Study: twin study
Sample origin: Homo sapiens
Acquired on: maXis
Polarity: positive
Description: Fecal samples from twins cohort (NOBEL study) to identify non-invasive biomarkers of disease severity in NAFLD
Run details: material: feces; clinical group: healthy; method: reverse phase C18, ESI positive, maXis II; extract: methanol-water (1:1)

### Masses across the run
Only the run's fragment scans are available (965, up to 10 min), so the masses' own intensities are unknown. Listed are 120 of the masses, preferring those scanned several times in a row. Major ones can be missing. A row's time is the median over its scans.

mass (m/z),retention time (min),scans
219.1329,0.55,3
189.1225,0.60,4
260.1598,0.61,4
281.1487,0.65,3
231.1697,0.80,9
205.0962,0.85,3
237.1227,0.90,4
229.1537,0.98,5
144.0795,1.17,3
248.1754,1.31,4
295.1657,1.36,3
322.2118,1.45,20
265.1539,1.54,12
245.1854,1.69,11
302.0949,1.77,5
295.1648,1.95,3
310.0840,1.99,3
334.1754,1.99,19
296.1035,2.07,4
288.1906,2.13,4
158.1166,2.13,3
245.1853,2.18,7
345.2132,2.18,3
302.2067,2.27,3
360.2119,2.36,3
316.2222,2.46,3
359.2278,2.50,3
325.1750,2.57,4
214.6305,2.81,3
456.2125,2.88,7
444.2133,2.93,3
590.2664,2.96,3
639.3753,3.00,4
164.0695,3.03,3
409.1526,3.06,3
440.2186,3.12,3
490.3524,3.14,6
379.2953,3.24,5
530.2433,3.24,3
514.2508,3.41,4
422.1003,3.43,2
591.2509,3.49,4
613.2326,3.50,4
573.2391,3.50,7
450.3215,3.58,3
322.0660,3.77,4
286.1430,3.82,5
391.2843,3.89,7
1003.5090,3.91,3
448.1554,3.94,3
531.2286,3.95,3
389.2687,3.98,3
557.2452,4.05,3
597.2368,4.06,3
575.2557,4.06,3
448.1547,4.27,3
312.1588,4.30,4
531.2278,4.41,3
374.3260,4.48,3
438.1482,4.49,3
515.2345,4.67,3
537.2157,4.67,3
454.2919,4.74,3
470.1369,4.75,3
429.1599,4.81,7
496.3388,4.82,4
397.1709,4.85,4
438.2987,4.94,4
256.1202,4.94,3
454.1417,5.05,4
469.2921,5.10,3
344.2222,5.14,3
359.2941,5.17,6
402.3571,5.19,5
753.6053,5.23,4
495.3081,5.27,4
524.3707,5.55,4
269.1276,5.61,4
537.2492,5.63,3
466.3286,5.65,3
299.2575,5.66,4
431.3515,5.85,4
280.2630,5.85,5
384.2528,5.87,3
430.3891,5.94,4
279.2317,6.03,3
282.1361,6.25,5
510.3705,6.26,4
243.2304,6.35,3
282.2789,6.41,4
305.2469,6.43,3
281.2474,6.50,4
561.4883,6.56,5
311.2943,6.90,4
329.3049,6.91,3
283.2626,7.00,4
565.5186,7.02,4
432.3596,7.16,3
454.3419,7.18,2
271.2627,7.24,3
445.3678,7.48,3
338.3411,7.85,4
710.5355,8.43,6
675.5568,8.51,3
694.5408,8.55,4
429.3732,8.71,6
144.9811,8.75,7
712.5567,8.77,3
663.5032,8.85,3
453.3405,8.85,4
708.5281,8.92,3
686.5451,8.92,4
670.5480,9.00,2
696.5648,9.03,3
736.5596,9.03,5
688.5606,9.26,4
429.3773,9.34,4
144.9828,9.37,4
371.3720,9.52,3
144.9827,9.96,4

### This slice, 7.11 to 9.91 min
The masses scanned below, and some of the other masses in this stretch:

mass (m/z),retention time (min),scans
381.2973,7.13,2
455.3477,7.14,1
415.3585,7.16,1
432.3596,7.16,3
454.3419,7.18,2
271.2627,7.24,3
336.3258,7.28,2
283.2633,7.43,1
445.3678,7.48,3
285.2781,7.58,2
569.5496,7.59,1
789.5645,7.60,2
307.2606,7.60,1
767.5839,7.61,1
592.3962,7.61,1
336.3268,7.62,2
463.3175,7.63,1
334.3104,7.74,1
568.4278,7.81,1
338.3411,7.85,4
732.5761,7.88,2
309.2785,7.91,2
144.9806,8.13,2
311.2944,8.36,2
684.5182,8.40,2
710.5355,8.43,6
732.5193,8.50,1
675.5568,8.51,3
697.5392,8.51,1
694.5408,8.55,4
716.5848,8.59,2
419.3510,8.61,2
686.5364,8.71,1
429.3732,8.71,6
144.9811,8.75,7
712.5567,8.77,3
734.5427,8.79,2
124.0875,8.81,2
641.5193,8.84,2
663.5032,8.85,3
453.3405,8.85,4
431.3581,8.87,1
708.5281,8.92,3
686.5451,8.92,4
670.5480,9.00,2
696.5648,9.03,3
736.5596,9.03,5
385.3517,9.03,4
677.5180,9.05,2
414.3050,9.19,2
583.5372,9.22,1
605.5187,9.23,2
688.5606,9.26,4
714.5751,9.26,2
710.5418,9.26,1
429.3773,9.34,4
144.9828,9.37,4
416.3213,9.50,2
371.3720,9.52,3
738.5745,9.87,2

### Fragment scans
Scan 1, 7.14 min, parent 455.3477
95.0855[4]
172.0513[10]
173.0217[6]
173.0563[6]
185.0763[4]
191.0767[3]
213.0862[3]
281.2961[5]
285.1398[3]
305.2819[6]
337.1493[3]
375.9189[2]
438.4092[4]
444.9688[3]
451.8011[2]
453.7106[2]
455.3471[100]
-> Best ion formula, uncertain: C28H48NaO3+. This ion alone may not settle the call.

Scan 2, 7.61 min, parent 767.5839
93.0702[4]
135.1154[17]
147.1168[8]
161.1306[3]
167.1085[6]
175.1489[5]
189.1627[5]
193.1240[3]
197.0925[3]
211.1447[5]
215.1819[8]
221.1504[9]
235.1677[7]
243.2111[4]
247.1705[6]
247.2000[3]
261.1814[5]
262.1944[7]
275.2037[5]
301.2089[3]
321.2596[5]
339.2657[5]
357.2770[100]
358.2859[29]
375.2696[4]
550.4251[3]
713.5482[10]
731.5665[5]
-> C48H79O7+; most likely C48H78O7 as [M+H]+. No structure assigned. Likely class: Steroids and steroid derivatives.
Structure candidates for C48H78O7 [M+H]+, most likely first:
CC(CCC(=O)OC1CCC2(C)C(C1)CC(O)C1C2CCC2(C)C(C(C)CCC(=O)O)CCC12)C1CCC2C3C(O)CC4CC(O)CCC4(C)C3CCC12C, p=0.12
CC(CCC(=O)OC1CCC2(C)C(CCC3C2CC(O)C2(C)C(C(C)CCC(=O)O)CCC32)C1)C1CCC2C3CCC4CC(O)CCC4(C)C3CC(O)C12C, p=0.08
CC(CCC(=O)O)C1CCC2C3C(O)CC4CC(OC(=O)CCC(C)C5CCC6C7CCC8CC(O)CCC8(C)C7CC(O)C56C)CCC4(C)C3CCC12C, p=0.03
CC(CCC(=O)OC1CCC2(C)C(C1)CC(O)C1C2CCC2(C)C(C(C)CCC(=O)O)CCC12)C1CCC2C3CC(O)C4CC(O)CCC4(C)C3CCC12C, p=0.03
CC(CCC(=O)OC1CC2CC(O)CCC2(C)C2CCC3(C)C(C(C)CCC(=O)O)CCC3C12)C1CCC2C3C(O)CC4CC(O)CCC4(C)C3CCC12C, p=0.03
other, p=0.71
Assigned peaks:
713.5482: C48H73O4+ (3 H2O lost)
358.2859: C24H38O2+•
357.2770: C24H37O2+
339.2657: C24H35O+
321.2596: C17H37O5+
261.1814: C17H25O2+
235.1677: C15H23O2+
189.1627: C14H21+
135.1154: C10H15+

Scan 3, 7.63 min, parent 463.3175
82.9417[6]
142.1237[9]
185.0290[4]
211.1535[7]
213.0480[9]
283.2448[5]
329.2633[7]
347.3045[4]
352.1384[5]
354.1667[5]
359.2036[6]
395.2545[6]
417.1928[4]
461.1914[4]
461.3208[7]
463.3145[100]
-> Best ion formula, uncertain: C29H44NaO3+. This ion alone may not settle the call.

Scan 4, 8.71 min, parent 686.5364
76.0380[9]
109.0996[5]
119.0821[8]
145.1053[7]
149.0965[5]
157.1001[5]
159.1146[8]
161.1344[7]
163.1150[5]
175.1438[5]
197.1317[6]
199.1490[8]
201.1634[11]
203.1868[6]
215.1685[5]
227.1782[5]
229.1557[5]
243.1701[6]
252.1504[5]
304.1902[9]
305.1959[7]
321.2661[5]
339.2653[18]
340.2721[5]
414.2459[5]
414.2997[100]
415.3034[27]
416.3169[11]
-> C42H72NO6+; most likely C42H71NO6 as [M+H]+. No structure assigned. Likely class: Steroids and steroid derivatives. A better scan would help confirm this.
Structure candidates for C42H71NO6 [M+H]+, most likely first:
CCCCCCCCCCCCCCCC(=O)OC1CCC2(C)C(CCC3C2CC(=O)C2(C)C(C(C)CCC(=O)NCC(=O)O)CCC32)C1 (in silico), p=0.17
other, p=0.83
Assigned peaks:
414.2997: C26H40NO3+
339.2653: C24H35O+
304.1902: C18H26NO3+
229.1557: C16H21O+
227.1782: C17H23+
201.1634: C15H21+
197.1317: C15H17+
157.1001: C12H13+
109.0996: C8H13+
76.0380: C2H6NO2+

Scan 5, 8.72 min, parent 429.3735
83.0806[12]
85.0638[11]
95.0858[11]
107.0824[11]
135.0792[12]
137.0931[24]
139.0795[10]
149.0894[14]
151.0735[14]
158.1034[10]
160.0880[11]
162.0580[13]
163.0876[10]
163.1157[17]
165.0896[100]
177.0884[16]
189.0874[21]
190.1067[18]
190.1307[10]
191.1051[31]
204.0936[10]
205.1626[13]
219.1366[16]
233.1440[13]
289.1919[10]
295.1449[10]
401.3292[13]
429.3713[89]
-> Composition C29H49O2+; not identified further. A better scan would help confirm this.

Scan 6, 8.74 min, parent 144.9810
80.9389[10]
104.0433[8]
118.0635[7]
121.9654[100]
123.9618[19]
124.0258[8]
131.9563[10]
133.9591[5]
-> Likely inorganic or metal-containing ion.

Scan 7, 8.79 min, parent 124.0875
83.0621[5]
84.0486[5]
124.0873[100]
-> Best ion formula, uncertain: C6H10N3+. A better scan would help confirm this.

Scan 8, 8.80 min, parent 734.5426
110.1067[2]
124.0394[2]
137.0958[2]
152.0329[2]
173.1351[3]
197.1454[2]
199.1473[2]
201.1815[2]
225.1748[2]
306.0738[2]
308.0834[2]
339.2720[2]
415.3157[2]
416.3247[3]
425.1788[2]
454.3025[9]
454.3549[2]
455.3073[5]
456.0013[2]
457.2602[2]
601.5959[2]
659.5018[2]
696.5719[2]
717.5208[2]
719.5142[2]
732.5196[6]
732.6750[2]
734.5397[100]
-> Small ions: 137.0958 C9H13O+.

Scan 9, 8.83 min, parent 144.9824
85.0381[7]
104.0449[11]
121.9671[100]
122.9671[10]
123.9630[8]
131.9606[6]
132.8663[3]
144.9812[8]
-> Likely inorganic or metal-containing ion.

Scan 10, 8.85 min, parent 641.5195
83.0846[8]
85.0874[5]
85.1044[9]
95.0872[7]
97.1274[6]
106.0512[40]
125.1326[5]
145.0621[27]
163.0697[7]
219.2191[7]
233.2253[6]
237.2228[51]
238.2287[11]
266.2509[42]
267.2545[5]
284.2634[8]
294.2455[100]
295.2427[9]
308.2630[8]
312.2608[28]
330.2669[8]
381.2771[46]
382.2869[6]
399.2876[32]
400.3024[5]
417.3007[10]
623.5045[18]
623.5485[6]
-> Mass differences fit H2O to 623.5045. Small ions: 125.1326 C9H17+, 83.0846 C6H11+.

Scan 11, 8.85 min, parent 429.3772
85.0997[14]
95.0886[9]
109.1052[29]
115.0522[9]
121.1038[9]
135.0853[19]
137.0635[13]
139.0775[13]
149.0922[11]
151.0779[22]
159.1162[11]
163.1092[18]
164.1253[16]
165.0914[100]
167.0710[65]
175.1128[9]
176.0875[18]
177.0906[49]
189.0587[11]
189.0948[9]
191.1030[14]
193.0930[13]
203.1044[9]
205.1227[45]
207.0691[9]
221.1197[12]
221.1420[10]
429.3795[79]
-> Small ions: 159.1162 C12H15+, 85.0997 C6H13+.

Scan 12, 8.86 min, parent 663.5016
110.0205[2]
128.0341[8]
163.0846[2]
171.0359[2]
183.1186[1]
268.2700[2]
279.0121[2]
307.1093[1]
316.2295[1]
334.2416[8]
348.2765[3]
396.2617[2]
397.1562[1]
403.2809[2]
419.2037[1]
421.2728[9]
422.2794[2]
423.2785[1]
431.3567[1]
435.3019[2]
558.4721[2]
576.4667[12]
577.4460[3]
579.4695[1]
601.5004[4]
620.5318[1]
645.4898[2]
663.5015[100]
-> Mass differences fit H2O to 645.4898. Small ions: 128.0341 C5H6NO3+.

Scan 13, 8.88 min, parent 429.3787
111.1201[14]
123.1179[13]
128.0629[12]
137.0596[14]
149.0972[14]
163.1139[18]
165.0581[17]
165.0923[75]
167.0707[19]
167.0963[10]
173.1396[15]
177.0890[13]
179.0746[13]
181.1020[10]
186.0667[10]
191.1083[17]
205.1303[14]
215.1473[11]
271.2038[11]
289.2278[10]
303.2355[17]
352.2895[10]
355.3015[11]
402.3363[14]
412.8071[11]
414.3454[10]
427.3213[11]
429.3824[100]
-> Small ions: 137.0596 C8H9O2+.

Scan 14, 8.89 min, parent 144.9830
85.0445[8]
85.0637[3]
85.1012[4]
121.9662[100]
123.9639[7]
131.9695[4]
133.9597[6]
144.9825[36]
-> Best ion formula, uncertain: C5H2N2NaS+. Some main peaks are unassigned, so the spectrum may be mixed.

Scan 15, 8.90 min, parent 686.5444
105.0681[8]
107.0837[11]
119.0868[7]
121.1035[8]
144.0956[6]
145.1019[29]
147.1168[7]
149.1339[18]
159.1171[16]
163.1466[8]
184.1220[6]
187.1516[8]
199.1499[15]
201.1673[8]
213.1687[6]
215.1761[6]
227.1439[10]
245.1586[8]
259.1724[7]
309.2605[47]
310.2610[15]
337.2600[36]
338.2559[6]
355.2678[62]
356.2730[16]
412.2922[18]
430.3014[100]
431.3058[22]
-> Small ions: 163.1466 C12H19+.

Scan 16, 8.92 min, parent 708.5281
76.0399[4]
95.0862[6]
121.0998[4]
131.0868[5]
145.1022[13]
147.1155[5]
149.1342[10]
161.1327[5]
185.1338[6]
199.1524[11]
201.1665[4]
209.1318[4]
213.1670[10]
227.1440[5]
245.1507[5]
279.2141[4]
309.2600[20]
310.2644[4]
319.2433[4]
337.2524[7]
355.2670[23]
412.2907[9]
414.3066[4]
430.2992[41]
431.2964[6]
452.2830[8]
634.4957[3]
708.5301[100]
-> Small ions: 147.1155 C11H15+, 121.0998 C9H13+.

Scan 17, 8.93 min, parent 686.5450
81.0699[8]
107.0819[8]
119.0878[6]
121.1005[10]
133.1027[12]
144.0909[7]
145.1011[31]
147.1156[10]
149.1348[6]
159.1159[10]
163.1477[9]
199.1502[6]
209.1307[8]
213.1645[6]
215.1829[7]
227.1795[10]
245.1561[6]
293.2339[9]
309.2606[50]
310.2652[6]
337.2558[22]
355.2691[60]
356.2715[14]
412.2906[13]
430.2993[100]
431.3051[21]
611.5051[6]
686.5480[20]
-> Small ions: 163.1477 C12H19+, 159.1159 C12H15+, 147.1156 C11H15+, 145.1011 C11H13+, 121.1005 C9H13+, 81.0699 C6H9+.

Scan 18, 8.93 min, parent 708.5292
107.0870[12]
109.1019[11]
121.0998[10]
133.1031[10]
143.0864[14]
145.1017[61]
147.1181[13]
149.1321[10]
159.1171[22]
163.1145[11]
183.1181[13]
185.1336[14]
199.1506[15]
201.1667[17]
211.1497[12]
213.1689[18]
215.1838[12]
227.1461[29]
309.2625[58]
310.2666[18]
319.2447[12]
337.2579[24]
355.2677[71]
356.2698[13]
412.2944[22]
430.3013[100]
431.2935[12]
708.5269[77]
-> Small ions: 149.1321 C11H17+, 121.0998 C9H13+.

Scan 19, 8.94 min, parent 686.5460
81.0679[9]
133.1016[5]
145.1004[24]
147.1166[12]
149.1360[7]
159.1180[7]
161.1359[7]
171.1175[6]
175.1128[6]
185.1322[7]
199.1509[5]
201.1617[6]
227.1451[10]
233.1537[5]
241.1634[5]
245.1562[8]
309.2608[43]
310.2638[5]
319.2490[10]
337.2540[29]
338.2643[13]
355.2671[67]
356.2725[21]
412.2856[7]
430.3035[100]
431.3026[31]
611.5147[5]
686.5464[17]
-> Small ions: 147.1166 C11H15+, 145.1004 C11H13+.

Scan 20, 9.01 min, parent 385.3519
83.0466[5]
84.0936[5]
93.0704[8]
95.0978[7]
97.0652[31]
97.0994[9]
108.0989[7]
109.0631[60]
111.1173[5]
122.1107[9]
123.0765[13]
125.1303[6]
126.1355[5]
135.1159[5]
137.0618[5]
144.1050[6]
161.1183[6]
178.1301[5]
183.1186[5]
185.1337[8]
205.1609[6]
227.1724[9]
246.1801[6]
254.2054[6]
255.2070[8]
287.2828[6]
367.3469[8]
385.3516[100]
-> Small ions: 135.1159 C10H15+.

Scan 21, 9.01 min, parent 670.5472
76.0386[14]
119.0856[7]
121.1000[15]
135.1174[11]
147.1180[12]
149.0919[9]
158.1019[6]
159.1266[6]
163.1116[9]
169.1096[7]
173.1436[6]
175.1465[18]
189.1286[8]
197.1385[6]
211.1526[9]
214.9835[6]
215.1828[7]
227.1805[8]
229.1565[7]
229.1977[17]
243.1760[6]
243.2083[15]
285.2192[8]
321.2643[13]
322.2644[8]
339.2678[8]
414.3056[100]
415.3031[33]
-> Small ions: 163.1116 C11H15O+, 121.1000 C9H13+, 119.0856 C9H11+, 76.0386 C2H6NO2+.

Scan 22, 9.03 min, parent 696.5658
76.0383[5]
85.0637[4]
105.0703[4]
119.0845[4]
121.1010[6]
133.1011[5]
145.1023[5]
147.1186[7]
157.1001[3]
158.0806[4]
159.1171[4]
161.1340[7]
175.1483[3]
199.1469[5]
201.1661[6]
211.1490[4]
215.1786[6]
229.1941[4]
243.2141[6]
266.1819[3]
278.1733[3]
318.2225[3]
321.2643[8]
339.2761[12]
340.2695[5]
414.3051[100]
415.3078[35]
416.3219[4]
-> Small ions: 121.1010 C9H13+, 76.0383 C2H6NO2+.

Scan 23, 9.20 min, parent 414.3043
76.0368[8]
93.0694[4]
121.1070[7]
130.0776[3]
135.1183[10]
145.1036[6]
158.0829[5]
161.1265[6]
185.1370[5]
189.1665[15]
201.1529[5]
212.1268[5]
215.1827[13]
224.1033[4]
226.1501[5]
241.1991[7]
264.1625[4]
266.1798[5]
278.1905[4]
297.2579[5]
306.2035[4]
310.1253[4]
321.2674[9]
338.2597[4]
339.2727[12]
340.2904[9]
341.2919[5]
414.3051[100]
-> Small ions: 93.0694 C7H9+.

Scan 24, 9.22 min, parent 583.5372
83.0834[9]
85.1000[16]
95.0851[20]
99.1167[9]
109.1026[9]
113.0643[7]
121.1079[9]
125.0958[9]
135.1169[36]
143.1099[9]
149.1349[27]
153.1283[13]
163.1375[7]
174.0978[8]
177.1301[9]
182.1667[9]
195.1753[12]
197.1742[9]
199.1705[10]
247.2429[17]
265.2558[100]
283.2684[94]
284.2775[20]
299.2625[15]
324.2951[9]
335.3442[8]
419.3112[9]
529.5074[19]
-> Small ions: 125.0958 C8H13O+, 99.1167 C7H15+, 95.0851 C7H11+, 85.1000 C6H13+.

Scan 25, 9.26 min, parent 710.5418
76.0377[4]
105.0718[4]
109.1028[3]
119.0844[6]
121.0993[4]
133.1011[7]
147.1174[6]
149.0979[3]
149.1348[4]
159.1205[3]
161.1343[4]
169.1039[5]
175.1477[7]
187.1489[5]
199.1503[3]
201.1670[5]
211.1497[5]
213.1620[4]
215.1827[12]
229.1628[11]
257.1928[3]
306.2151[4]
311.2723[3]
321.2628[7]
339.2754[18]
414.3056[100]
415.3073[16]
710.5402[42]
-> Small ions: 133.1011 C10H13+, 119.0844 C9H11+.

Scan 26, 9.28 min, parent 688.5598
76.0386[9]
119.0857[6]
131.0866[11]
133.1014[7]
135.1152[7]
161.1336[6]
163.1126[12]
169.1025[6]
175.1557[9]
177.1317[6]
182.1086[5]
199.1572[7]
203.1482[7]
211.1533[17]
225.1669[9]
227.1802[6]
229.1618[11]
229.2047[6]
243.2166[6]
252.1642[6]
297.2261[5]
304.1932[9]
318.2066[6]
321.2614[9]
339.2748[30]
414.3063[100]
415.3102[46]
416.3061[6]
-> Small ions: 135.1152 C10H15+, 76.0386 C2H6NO2+.

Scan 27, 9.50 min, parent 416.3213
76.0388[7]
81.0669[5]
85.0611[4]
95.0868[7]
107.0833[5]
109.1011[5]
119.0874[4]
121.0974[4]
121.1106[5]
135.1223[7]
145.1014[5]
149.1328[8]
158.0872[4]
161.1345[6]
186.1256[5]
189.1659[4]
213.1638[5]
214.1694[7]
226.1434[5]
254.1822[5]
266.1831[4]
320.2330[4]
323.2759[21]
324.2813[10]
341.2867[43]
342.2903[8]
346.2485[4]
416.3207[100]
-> Mass differences fit C2H5NO2 to 341.2867. Small ions: 109.1011 C8H13+, 76.0388 C2H6NO2+.

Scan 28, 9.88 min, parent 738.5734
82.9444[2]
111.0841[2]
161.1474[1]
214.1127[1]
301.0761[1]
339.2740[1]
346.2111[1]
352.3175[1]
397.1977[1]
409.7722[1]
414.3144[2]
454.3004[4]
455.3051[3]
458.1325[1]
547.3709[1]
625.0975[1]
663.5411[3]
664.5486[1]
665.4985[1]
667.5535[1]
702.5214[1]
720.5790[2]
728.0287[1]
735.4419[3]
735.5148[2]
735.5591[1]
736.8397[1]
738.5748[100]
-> Mass differences fit C2H5NO2 to 663.5411.

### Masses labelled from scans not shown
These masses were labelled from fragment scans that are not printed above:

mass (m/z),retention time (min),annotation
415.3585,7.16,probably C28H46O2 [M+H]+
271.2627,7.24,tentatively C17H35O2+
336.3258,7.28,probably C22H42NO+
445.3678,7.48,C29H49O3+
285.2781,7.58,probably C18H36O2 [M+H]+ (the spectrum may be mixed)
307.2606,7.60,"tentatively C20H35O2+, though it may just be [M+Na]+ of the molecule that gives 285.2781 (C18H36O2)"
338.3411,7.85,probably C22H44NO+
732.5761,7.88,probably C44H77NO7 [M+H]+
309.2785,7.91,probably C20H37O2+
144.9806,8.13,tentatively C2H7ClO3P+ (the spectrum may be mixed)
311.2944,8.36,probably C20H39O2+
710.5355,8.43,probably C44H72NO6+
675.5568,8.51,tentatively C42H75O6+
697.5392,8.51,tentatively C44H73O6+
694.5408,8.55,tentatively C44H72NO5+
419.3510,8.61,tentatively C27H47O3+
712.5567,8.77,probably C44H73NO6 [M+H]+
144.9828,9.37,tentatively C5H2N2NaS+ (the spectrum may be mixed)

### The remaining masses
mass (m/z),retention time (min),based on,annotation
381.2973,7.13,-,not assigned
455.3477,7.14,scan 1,tentatively C28H48NaO3+
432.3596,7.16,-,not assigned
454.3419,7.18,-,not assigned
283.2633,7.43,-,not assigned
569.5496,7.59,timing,probably [2M+H]+ of the molecule that gives 285.2781 (C18H36O2)
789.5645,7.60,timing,probably [M+Na]+ of the molecule that gives 767.5839 (C48H78O7)
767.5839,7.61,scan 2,probably C48H78O7 [M+H]+
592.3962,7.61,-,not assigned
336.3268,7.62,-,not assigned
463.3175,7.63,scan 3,tentatively C29H44NaO3+
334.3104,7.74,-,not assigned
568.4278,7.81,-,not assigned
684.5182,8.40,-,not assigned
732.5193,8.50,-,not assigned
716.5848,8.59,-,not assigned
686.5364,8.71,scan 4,probably C42H71NO6 [M+H]+
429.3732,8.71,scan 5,probably C29H49O2+
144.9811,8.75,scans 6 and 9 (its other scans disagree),probably an inorganic or metal-containing ion
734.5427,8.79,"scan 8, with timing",probably [M+Na]+ of the molecule that gives 712.5567 (C44H73NO6)
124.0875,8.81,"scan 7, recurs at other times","tentatively C6H10N3+ (perhaps background, or a peak's tail)"
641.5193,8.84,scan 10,not assigned
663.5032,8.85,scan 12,not assigned
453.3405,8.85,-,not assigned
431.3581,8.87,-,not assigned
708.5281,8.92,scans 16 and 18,not assigned
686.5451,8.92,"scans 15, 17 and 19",not assigned
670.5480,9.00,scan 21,not assigned
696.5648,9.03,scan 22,not assigned
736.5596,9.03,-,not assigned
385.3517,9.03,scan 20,not assigned
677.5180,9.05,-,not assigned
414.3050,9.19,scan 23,not assigned
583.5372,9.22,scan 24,not assigned
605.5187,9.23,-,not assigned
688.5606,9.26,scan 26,not assigned
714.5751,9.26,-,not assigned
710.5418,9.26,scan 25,not assigned
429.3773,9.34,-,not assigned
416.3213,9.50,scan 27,not assigned
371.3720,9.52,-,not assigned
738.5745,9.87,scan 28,not assigned

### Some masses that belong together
- At 7.58 min, 2 masses probably come from one molecule, C18H36O2: 285.2781 [M+H]+ and 569.5496 [2M+H]+.
- At 7.61 min, 2 masses probably come from one molecule, C48H78O7: 767.5839 [M+H]+ and 789.5645 [M+Na]+.
- At 8.77 min, 2 masses probably come from one molecule, C44H73NO6: 712.5567 [M+H]+ and 734.5427 [M+Na]+.